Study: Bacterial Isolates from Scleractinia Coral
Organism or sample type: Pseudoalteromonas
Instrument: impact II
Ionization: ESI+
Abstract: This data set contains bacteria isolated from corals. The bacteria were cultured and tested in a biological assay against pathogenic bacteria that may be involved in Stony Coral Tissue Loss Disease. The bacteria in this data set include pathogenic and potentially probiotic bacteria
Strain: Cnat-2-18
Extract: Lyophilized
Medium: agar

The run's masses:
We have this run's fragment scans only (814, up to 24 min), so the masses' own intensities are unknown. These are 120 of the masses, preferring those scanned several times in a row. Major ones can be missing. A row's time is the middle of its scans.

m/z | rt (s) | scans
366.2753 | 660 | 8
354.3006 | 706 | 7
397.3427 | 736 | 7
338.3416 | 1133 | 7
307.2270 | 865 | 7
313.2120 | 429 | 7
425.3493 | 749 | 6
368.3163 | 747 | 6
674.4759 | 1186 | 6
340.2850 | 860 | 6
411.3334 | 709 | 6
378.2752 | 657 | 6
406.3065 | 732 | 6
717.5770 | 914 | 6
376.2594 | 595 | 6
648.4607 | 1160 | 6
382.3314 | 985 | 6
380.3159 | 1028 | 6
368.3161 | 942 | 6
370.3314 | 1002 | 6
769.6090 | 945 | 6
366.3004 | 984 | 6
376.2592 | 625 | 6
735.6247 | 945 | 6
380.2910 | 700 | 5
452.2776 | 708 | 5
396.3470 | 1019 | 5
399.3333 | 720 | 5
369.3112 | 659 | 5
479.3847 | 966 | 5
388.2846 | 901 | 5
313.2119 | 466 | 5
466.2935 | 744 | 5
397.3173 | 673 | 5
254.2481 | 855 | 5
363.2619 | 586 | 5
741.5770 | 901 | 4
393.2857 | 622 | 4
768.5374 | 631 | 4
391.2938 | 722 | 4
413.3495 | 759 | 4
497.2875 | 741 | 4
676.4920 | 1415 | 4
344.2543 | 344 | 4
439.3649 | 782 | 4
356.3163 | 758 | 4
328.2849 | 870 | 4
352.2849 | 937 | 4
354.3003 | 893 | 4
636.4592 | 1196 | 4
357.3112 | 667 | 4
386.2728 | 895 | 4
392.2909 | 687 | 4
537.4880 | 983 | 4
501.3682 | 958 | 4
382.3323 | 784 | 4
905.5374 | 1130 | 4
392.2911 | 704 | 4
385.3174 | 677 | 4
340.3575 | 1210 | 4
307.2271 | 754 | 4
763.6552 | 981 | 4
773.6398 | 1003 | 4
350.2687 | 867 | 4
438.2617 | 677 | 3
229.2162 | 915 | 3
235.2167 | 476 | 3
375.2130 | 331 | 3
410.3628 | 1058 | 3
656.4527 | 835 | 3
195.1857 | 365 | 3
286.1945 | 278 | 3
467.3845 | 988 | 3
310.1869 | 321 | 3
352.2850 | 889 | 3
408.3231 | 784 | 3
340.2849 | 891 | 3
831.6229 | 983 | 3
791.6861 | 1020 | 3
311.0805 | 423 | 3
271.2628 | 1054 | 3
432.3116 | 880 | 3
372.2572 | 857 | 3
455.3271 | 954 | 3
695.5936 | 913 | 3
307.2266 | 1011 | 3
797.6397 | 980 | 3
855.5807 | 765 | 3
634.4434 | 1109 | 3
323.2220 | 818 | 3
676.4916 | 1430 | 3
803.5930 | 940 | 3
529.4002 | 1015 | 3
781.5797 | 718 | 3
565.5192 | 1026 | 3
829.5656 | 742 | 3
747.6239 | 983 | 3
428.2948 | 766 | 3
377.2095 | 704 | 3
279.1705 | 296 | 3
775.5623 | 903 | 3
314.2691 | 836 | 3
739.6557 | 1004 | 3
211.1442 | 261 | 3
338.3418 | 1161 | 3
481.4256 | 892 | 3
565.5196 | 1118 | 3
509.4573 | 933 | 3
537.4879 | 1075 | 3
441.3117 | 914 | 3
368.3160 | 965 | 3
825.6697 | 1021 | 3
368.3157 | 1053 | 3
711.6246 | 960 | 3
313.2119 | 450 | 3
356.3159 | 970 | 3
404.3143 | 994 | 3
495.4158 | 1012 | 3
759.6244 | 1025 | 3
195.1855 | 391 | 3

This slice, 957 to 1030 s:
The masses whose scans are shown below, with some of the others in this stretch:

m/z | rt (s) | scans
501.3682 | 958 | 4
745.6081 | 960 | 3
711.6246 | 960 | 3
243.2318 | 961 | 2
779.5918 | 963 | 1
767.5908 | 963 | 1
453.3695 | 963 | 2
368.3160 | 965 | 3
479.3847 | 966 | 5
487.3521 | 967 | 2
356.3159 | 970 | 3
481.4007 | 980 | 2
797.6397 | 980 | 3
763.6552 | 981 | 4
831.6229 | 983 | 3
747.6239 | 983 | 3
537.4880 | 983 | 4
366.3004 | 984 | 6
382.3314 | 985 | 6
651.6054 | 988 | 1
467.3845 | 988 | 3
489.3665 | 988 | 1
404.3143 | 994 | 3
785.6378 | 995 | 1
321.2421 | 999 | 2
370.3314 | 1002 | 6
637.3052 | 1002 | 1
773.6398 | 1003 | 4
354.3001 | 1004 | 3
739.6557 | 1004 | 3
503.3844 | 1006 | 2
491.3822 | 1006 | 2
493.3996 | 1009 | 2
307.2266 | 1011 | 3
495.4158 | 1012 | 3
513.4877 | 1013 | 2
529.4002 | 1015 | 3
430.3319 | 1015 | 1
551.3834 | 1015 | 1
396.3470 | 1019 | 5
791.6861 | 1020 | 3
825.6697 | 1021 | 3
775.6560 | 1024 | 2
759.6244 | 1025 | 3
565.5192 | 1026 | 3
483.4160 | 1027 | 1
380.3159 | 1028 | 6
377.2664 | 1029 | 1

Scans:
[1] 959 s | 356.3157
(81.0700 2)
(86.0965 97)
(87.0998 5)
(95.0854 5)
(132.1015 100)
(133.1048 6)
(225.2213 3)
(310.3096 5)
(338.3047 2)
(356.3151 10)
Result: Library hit: CCCCCCCCCCCCCCC(=O)NC(CC(C)C)C(=O)O; C21H41NO3; [M+H]+. Chain, branch and double-bond positions are not determined.
Fragment ions:
  356.3151: C21H42NO3+ precursor
  225.2213: C15H29O+
  132.1015: C6H14NO2+
  95.0854: C7H11+
  86.0965: C5H12N+
  81.0700: C6H9+

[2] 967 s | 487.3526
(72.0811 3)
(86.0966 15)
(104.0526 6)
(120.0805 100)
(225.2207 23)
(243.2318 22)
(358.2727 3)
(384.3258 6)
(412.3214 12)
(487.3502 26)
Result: C29H47N2O4+; most likely C29H46N2O4 as [M+H]+. No structure assigned. Estimated probability 0.73.
Structure candidates for C29H46N2O4 [M+H]+, most likely first:
  CCCCCCCCC=CCCCCCCCC(=O)NC(Cc1ccccc1)C(=O)NCC(=O)O (in silico) (0.12)
  CCCCCCCCC=CCCCCCCCC(=O)NCC(=O)NC(Cc1ccccc1)C(=O)O (in silico) (0.04)
  not listed (0.84)
Fragment ions:
  487.3502: C29H47N2O4+ precursor
  412.3214: C27H42NO2+
  384.3258: C26H42NO+
  243.2318: C15H31O2+
  225.2207: C15H29O+
  120.0805: C8H10N+
  86.0966: C5H12N+

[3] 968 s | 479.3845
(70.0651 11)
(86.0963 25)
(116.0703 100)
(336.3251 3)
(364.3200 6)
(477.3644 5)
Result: C28H51N2O4+; most likely C28H50N2O4 as [M+H]+. No structure assigned. Estimated probability 0.97. Class: Carboxylic acids and derivatives.
Fragment ions:
  364.3200: C23H42NO2+
  116.0703: C5H10NO2+
  86.0963: C5H12N+
  70.0651: C4H8N+

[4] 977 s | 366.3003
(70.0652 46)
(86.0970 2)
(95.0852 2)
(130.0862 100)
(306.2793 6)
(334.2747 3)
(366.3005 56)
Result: C22H40NO3+; most likely C22H39NO3 as [M+H]+. No structure assigned. Estimated probability 0.83.
Structure candidates for C22H39NO3 [M+H]+, most likely first:
  CCCCCCC=CCCCCCCCC(=O)N1CCCC1C(=O)OC (in silico) (0.15)
  not listed (0.85)
Fragment ions:
  366.3005: C22H40NO3+ precursor
  306.2793: C20H36NO+
  130.0862: C6H12NO2+
  70.0652: C4H8N+

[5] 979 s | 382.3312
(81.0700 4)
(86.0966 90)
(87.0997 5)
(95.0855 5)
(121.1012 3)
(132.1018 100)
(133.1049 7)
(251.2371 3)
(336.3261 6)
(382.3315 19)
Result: Ion formula C23H44NO3+; adduct and structure open. Estimated probability 1.00. Class: Carboxylic acids and derivatives.
Fragment ions:
  382.3315: C23H44NO3+ precursor
  336.3261: C22H42NO+
  132.1018: C6H14NO2+
  95.0855: C7H11+
  86.0966: C5H12N+

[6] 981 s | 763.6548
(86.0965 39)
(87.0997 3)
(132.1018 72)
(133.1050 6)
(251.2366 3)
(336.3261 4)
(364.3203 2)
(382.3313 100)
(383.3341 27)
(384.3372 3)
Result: Ion formula C46H87N2O6+; adduct and structure open. Estimated probability 0.99. Class: Carboxylic acids and derivatives.
Fragment ions:
  382.3313: C23H44NO3+
  132.1018: C6H14NO2+
  86.0965: C5H12N+

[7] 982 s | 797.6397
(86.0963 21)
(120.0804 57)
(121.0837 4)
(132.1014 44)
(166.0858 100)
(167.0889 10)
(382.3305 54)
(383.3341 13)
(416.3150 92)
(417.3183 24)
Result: Low-mass fragments fit 120.0804 C8H10N+, 86.0963 C5H12N+. Commonly read as 120.0804 (phenylalanine immonium), 86.0963 (leucine or isoleucine immonium), though other structures fit.

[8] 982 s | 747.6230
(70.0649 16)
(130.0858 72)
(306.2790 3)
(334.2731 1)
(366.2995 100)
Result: Low-mass fragments fit 70.0649 C4H8N+. Commonly read as 70.0649 (proline immonium), though other structures fit. Tentative formulas, best first: C45H83N2O6+ 0.11.

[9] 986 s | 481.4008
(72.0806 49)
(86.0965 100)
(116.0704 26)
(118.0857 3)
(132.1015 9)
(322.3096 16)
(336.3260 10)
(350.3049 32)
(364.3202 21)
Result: C28H53N2O4+; most likely C28H52N2O4 as [M+H]+. No structure assigned. Estimated probability 0.99. Class: Carboxylic acids and derivatives.
Fragment ions:
  364.3202: C23H42NO2+
  350.3049: C22H40NO2+
  336.3260: C22H42NO+
  322.3096: C21H40NO+
  132.1015: C6H14NO2+
  116.0704: C5H10NO2+
  86.0965: C5H12N+
  72.0806: C4H10N+

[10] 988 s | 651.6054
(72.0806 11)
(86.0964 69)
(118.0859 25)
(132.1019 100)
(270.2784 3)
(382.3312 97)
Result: Ion formula C40H79N2O4+; adduct and structure open. Estimated probability 0.96.
Fragment ions:
  382.3312: C23H44NO3+
  132.1019: C6H14NO2+
  118.0859: C5H12NO2+
  86.0964: C5H12N+
  72.0806: C4H10N+

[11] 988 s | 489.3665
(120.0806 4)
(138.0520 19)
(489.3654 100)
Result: C27H50N2NaO4+; most likely C27H50N2O4 as [M+Na]+. No structure assigned. Estimated probability 0.92. Class: Carboxylic acids and derivatives. Another ion of the same compound would help confirm this.
Fragment ions:
  489.3654: C27H50N2NaO4+ precursor
  138.0520: C5H9NNaO2+
  120.0806: C8H10N+

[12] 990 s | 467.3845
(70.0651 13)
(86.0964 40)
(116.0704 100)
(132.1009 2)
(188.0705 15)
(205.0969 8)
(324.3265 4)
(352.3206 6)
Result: Elutes with scan 11, and the two masses fit one molecule, C27H50N2O4, as [M+Na]+ there and [M+H]+ here. So this ion is probably C27H51N2O4+.
Fragment ions:
  352.3206: C22H42NO2+
  205.0969: C11H13N2O2+
  188.0705: C11H10NO2+
  116.0704: C5H10NO2+
  86.0964: C5H12N+
  70.0651: C4H8N+

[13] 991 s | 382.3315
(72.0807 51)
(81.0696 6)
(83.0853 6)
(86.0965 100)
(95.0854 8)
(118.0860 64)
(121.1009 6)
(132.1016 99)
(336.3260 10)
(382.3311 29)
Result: Ion formula C23H44NO3+; adduct and structure open. Estimated probability 1.00. Class: Carboxylic acids and derivatives.
Fragment ions:
  382.3311: C23H44NO3+ precursor
  336.3260: C22H42NO+
  132.1016: C6H14NO2+
  121.1009: C9H13+
  118.0860: C5H12NO2+
  95.0854: C7H11+
  86.0965: C5H12N+
  83.0853: C6H11+
  81.0696: C6H9+
  72.0807: C4H10N+

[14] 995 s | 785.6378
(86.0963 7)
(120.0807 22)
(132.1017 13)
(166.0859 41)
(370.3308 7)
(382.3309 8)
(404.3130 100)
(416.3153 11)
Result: Ion formula C46H86N2NaO6+; adduct and structure open. Another ion of the same compound would help confirm this. Estimated probability 0.97.
Fragment ions:
  404.3130: C23H43NNaO3+
  370.3308: C22H44NO3+
  166.0859: C9H12NO2+
  132.1017: C6H14NO2+
  120.0807: C8H10N+
  86.0963: C5H12N+

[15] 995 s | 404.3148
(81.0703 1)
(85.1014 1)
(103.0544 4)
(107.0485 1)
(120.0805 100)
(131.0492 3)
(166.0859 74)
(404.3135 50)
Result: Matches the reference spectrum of Phe-C16:0. Formula C25H41NO3, ion [M+H]+, structure CCCCCCCCCCCCCCCC(=O)NC(Cc1ccccc1)C(=O)O. The isomer FA 16:0 amide of phenylalanine fits about as well.
Fragment ions:
  404.3135: C25H42NO3+ precursor
  166.0859: C9H12NO2+
  131.0492: C9H7O+
  120.0805: C8H10N+
  107.0485: C7H7O+
  103.0544: C8H7+
  85.1014: C6H13+
  81.0703: C6H9+

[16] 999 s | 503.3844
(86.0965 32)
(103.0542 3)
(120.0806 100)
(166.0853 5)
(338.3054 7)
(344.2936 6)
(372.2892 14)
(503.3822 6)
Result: Tentative composition C30H51N2O4+. Estimated probability 0.89. Class: Carboxylic acids and derivatives.
Structure candidates for C30H50N2O4 [M+H]+, most likely first:
  CC(C)CCCCCCCCCCCC(=O)NC(CC(C)C)C(=O)NC(Cc1ccccc1)C(=O)O (in silico) (0.06)
  CC(C)CCCCCCCCCCCC(=O)NC(Cc1ccccc1)C(=O)NC(CC(C)C)C(=O)O (in silico) (0.05)
  CCC(C)CCCCCCCCCCC(=O)NC(Cc1ccccc1)C(=O)NC(CC(C)C)C(=O)O (in silico) (0.04)
  not listed (0.85)
Fragment ions:
  503.3822: C30H51N2O4+ precursor
  372.2892: C24H38NO2+
  344.2936: C23H38NO+
  338.3054: C21H40NO2+
  166.0853: C9H12NO2+
  120.0806: C8H10N+
  86.0965: C5H12N+

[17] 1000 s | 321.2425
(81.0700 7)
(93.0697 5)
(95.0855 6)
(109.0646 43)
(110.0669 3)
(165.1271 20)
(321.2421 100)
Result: C20H33O3+; most likely C20H32O3 as [M+H]+. No structure assigned. Estimated probability 0.82.
Fragment ions:
  321.2421: C20H33O3+ precursor
  165.1271: C11H17O+
  109.0646: C7H9O+
  95.0855: C7H11+
  93.0697: C7H9+
  81.0700: C6H9+

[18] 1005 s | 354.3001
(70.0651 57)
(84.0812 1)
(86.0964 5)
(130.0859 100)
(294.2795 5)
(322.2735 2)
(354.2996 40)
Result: C21H40NO3+; most likely C21H39NO3 as [M+H]+. No structure assigned. Estimated probability 0.97.
Fragment ions:
  354.2996: C21H40NO3+ precursor
  294.2795: C19H36NO+
  130.0859: C6H12NO2+
  86.0964: C5H12N+
  70.0651: C4H8N+

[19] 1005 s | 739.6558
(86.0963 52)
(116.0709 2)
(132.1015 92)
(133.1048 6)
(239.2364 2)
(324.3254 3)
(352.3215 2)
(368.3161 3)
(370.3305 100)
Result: Ion formula C44H87N2O6+; adduct and structure open. Estimated probability 0.99.
Fragment ions:
  370.3305: C22H44NO3+
  132.1015: C6H14NO2+
  86.0963: C5H12N+

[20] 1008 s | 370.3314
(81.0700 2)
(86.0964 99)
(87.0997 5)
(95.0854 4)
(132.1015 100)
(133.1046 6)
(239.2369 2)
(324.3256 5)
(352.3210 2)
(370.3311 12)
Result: Ion formula C22H44NO3+; adduct and structure open. Estimated probability 1.00. Class: Carboxylic acids and derivatives.
Fragment ions:
  370.3311: C22H44NO3+ precursor
  324.3256: C21H42NO+
  132.1015: C6H14NO2+
  95.0854: C7H11+
  86.0964: C5H12N+

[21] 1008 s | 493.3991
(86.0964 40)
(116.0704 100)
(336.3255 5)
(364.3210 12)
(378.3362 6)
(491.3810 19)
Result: C29H53N2O4+; most likely C29H52N2O4 as [M+H]+. No structure assigned. Estimated probability 0.92. Class: Carboxylic acids and derivatives.
Fragment ions:
  378.3362: C24H44NO2+
  364.3210: C23H42NO2+
  336.3255: C22H42NO+
  116.0704: C5H10NO2+
  86.0964: C5H12N+

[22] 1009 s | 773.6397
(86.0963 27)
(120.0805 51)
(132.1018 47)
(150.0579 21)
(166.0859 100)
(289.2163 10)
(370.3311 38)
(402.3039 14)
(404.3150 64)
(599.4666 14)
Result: Low-mass fragments fit 120.0805 C8H10N+, 86.0963 C5H12N+. Commonly read as 120.0805 (phenylalanine immonium), 86.0963 (leucine or isoleucine immonium), though other structures fit.

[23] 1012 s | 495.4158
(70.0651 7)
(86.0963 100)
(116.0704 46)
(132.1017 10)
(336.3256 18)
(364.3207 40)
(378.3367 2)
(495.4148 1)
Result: C29H55N2O4+; most likely C29H54N2O4 as [M+H]+. No structure assigned. Estimated probability 0.99.
Fragment ions:
  495.4148: C29H55N2O4+ precursor
  364.3207: C23H42NO2+
  336.3256: C22H42NO+
  132.1017: C6H14NO2+
  116.0704: C5H10NO2+
  86.0963: C5H12N+
  70.0651: C4H8N+

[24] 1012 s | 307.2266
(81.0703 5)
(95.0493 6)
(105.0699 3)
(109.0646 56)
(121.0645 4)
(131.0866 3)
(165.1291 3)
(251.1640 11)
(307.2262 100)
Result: C19H31O3+; most likely C19H30O3 as [M+H]+. No structure assigned. Estimated probability 0.74.
Structure candidates for C19H30O3 [M+H]+, most likely first:
  9-(3-methyl-5-pentylfuran-2-yl)non-8-enoic acid, CCCCCc1cc(C)c(C=CCCCCCCC(=O)O)o1 (0.20)
  not listed (0.80)
Fragment ions:
  307.2262: C19H31O3+ precursor
  251.1640: C15H23O3+
  121.0645: C8H9O+
  109.0646: C7H9O+
  105.0699: C8H9+
  95.0493: C6H7O+
  81.0703: C6H9+

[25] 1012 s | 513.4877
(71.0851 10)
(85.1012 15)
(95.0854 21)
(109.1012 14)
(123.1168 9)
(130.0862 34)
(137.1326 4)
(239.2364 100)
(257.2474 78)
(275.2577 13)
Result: Ion formula C32H65O4+; adduct and structure open. Estimated probability 0.96.
Fragment ions:
  275.2577: C16H35O3+
  257.2474: C16H33O2+
  239.2364: C16H31O+
  137.1326: C10H17+
  123.1168: C9H15+
  109.1012: C8H13+
  95.0854: C7H11+
  85.1012: C6H13+
  71.0851: C5H11+

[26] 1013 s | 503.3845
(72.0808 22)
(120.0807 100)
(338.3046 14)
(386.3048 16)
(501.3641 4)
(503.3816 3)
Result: C30H51N2O4+; most likely C30H50N2O4 as [M+H]+. No structure assigned. Estimated probability 0.78.
Structure candidates for C30H50N2O4 [M+H]+, most likely first:
  CCCCCCCCCCCCCCCC(=O)NC(Cc1ccccc1)C(=O)NC(C(=O)O)C(C)C (in silico) (0.09)
  CCCCCCCCCCCCCCCCC(CC(=O)O)C(=O)NC(Cc1ccccc1)C(=O)NC (0.08)
  CC(C)CCCCCCCCCCCCC(=O)NC(Cc1ccccc1)C(=O)NC(C(=O)O)C(C)C (in silico) (0.04)
  CCCCCCCCCCCCCCCC(=O)NC(C(=O)NC(Cc1ccccc1)C(=O)O)C(C)C (in silico) (0.03)
  not listed (0.76)
Fragment ions:
  503.3816: C30H51N2O4+ precursor
  386.3048: C25H40NO2+
  338.3046: C21H40NO2+
  120.0807: C8H10N+
  72.0808: C4H10N+

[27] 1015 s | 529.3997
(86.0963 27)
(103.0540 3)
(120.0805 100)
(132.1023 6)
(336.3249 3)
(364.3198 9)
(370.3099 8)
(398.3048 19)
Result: Ion formula C32H53N2O4+; adduct and structure open. Estimated probability 1.00. Class: Carboxylic acids and derivatives.
Fragment ions:
  398.3048: C26H40NO2+
  370.3099: C25H40NO+
  364.3198: C23H42NO2+
  132.1023: C6H14NO2+
  120.0805: C8H10N+
  86.0963: C5H12N+

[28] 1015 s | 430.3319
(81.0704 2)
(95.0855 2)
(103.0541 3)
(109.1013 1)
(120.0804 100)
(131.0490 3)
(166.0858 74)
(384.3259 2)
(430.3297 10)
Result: C27H44NO3+; most likely C27H43NO3 as [M+H]+. No structure assigned. Estimated probability 0.99. Class: Carboxylic acids and derivatives.
Fragment ions:
  430.3297: C27H44NO3+ precursor
  166.0858: C9H12NO2+
  120.0804: C8H10N+

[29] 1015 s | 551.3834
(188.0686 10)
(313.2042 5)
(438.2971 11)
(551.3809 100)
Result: C32H52N2NaO4+; most likely C32H52N2O4 as [M+Na]+. No structure assigned. Another ion of the same compound would help confirm this. Estimated probability 0.92.
Fragment ions:
  551.3809: C32H52N2NaO4+ precursor
  438.2971: C26H41NNaO3+
  313.2042: C20H27NO2+•
  188.0686: C9H11NNaO2+

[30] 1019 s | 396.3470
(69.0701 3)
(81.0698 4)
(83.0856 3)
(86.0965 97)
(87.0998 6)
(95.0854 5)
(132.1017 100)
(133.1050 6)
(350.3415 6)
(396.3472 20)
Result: Lipid FA 18:1 amide of leucine (C24H45NO3, [M+H]+), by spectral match. (N-acyl amide).
Fragment ions:
  396.3472: C24H46NO3+ precursor
  350.3415: C23H44NO+
  132.1017: C6H14NO2+
  95.0854: C7H11+
  86.0965: C5H12N+
  83.0856: C6H11+
  81.0698: C6H9+

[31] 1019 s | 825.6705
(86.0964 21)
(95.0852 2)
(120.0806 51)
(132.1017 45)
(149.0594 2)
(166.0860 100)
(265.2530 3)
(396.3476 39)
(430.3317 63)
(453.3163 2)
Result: Low-mass fragments fit 120.0806 C8H10N+, 86.0964 C5H12N+. Commonly read as 120.0806 (phenylalanine immonium), 86.0964 (leucine or isoleucine immonium), though other structures fit.

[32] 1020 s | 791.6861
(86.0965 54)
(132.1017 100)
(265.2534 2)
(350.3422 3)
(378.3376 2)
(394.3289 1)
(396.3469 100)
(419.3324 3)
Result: Elutes with scan 30, and together they fit one molecule, C24H45NO3, as [M+H]+ there and [2M+H]+ here. So this ion is probably C48H91N2O6+.
Fragment ions:
  396.3469: C24H46NO3+
  132.1017: C6H14NO2+
  86.0965: C5H12N+

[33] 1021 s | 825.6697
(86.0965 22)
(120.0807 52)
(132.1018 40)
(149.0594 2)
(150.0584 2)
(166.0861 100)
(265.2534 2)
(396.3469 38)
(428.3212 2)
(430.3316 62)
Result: Low-mass fragments fit 120.0807 C8H10N+, 86.0965 C5H12N+. Commonly read as 120.0807 (phenylalanine immonium), 86.0965 (leucine or isoleucine immonium), though other structures fit.

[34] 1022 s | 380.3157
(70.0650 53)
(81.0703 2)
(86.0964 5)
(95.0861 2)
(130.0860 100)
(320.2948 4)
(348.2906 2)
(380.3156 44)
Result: Ion formula C23H42NO3+; adduct and structure open. Estimated probability 0.99. Class: Carboxylic acids and derivatives.
Fragment ions:
  380.3156: C23H42NO3+ precursor
  130.0860: C6H12NO2+
  86.0964: C5H12N+
  70.0650: C4H8N+

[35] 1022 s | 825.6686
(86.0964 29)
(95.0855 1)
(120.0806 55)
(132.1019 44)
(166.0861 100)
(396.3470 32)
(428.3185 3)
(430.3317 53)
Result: Low-mass fragments fit 120.0806 C8H10N+, 86.0964 C5H12N+. Commonly read as 120.0806 (phenylalanine immonium), 86.0964 (leucine or isoleucine immonium), though other structures fit.

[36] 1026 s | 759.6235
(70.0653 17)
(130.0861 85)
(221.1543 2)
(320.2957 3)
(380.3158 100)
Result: The ion at 380.3158 would be the monomer if this is a proton-bound dimer. Low-mass fragments fit 70.0653 C4H8N+. Commonly read as 70.0653 (proline immonium), though other structures fit. Tentative formulas, best first: C46H83N2O6+ 0.31.

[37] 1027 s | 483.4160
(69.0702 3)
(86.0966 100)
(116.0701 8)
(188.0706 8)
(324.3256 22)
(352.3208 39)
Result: C28H55N2O4+; most likely C28H54N2O4 as [M+H]+. No structure assigned. Estimated probability 0.97. Class: Carboxylic acids and derivatives.
Fragment ions:
  352.3208: C22H42NO2+
  324.3256: C21H42NO+
  116.0701: C5H10NO2+
  86.0966: C5H12N+

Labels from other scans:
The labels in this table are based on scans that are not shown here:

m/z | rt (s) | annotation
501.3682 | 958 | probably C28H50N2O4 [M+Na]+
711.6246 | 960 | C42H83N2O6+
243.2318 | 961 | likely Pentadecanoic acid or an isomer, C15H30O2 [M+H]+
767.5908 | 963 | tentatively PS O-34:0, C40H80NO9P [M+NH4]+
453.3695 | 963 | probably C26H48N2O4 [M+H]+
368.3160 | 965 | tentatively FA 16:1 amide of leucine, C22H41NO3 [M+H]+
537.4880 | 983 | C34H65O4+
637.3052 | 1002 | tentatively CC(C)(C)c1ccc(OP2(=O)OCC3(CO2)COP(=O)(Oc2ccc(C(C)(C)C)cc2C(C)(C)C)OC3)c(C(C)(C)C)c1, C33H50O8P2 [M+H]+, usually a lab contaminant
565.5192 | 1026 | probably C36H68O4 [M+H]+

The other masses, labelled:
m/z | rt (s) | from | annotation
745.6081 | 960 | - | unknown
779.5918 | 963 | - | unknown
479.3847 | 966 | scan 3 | probably C28H50N2O4 [M+H]+
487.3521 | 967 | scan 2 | probably C29H46N2O4 [M+H]+
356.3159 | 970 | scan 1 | putatively CCCCCCCCCCCCCCC(=O)NC(CC(C)C)C(=O)O or an isomer, C21H41NO3 [M+H]+
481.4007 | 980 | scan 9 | probably C28H52N2O4 [M+H]+
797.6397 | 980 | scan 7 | unknown
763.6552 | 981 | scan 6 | C46H87N2O6+
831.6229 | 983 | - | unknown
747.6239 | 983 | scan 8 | unknown
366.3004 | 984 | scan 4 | probably C22H39NO3 [M+H]+
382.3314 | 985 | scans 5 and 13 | C23H44NO3+
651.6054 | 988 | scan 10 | C40H79N2O4+
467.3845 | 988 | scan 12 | probably C27H50N2O4 [M+H]+
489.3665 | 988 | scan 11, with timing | probably [M+Na]+ of the molecule that gives 467.3845 (C27H50N2O4)
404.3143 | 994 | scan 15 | putatively Phe-C16:0 or an isomer, C25H41NO3 [M+H]+
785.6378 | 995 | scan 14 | probably C46H86N2NaO6+
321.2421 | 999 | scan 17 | probably C20H32O3 [M+H]+
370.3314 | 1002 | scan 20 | C22H44NO3+
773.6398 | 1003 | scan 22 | unknown
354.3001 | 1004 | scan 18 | probably C21H39NO3 [M+H]+
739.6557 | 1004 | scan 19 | C44H87N2O6+
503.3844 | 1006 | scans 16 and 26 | probably C30H50N2O4 [M+H]+
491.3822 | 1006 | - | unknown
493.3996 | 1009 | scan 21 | probably C29H52N2O4 [M+H]+
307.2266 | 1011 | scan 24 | probably C19H30O3 [M+H]+
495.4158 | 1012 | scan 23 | probably C29H54N2O4 [M+H]+
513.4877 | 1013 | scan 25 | C32H65O4+
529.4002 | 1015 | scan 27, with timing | probably [M+H]+ of the molecule that gives 551.3834 (C32H52N2O4)
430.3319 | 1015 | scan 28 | probably C27H43NO3 [M+H]+
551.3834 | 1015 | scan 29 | probably C32H52N2O4 [M+Na]+
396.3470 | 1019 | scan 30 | putatively FA 18:1 amide of leucine, C24H45NO3 [M+H]+
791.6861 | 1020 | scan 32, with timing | probably [2M+H]+ of the molecule that gives 396.3470 (putatively FA 18:1 amide of leucine)
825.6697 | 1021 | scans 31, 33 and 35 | unknown
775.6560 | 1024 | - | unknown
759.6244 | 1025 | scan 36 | unknown
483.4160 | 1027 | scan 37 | probably C28H54N2O4 [M+H]+
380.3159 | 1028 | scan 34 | C23H42NO3+
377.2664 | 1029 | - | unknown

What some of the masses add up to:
- At 988 s, 2 masses probably come from one molecule, C27H50N2O4: 467.3845 [M+H]+ and 489.3665 [M+Na]+.
- At 1015 s, 2 masses probably come from one molecule, C32H52N2O4: 551.3834 [M+Na]+ and 529.4002 [M+H]+.
- At 1019 s, 2 masses probably come from one molecule, putatively FA 18:1 amide of leucine (C24H45NO3): 396.3470 [M+H]+ and 791.6861 [2M+H]+.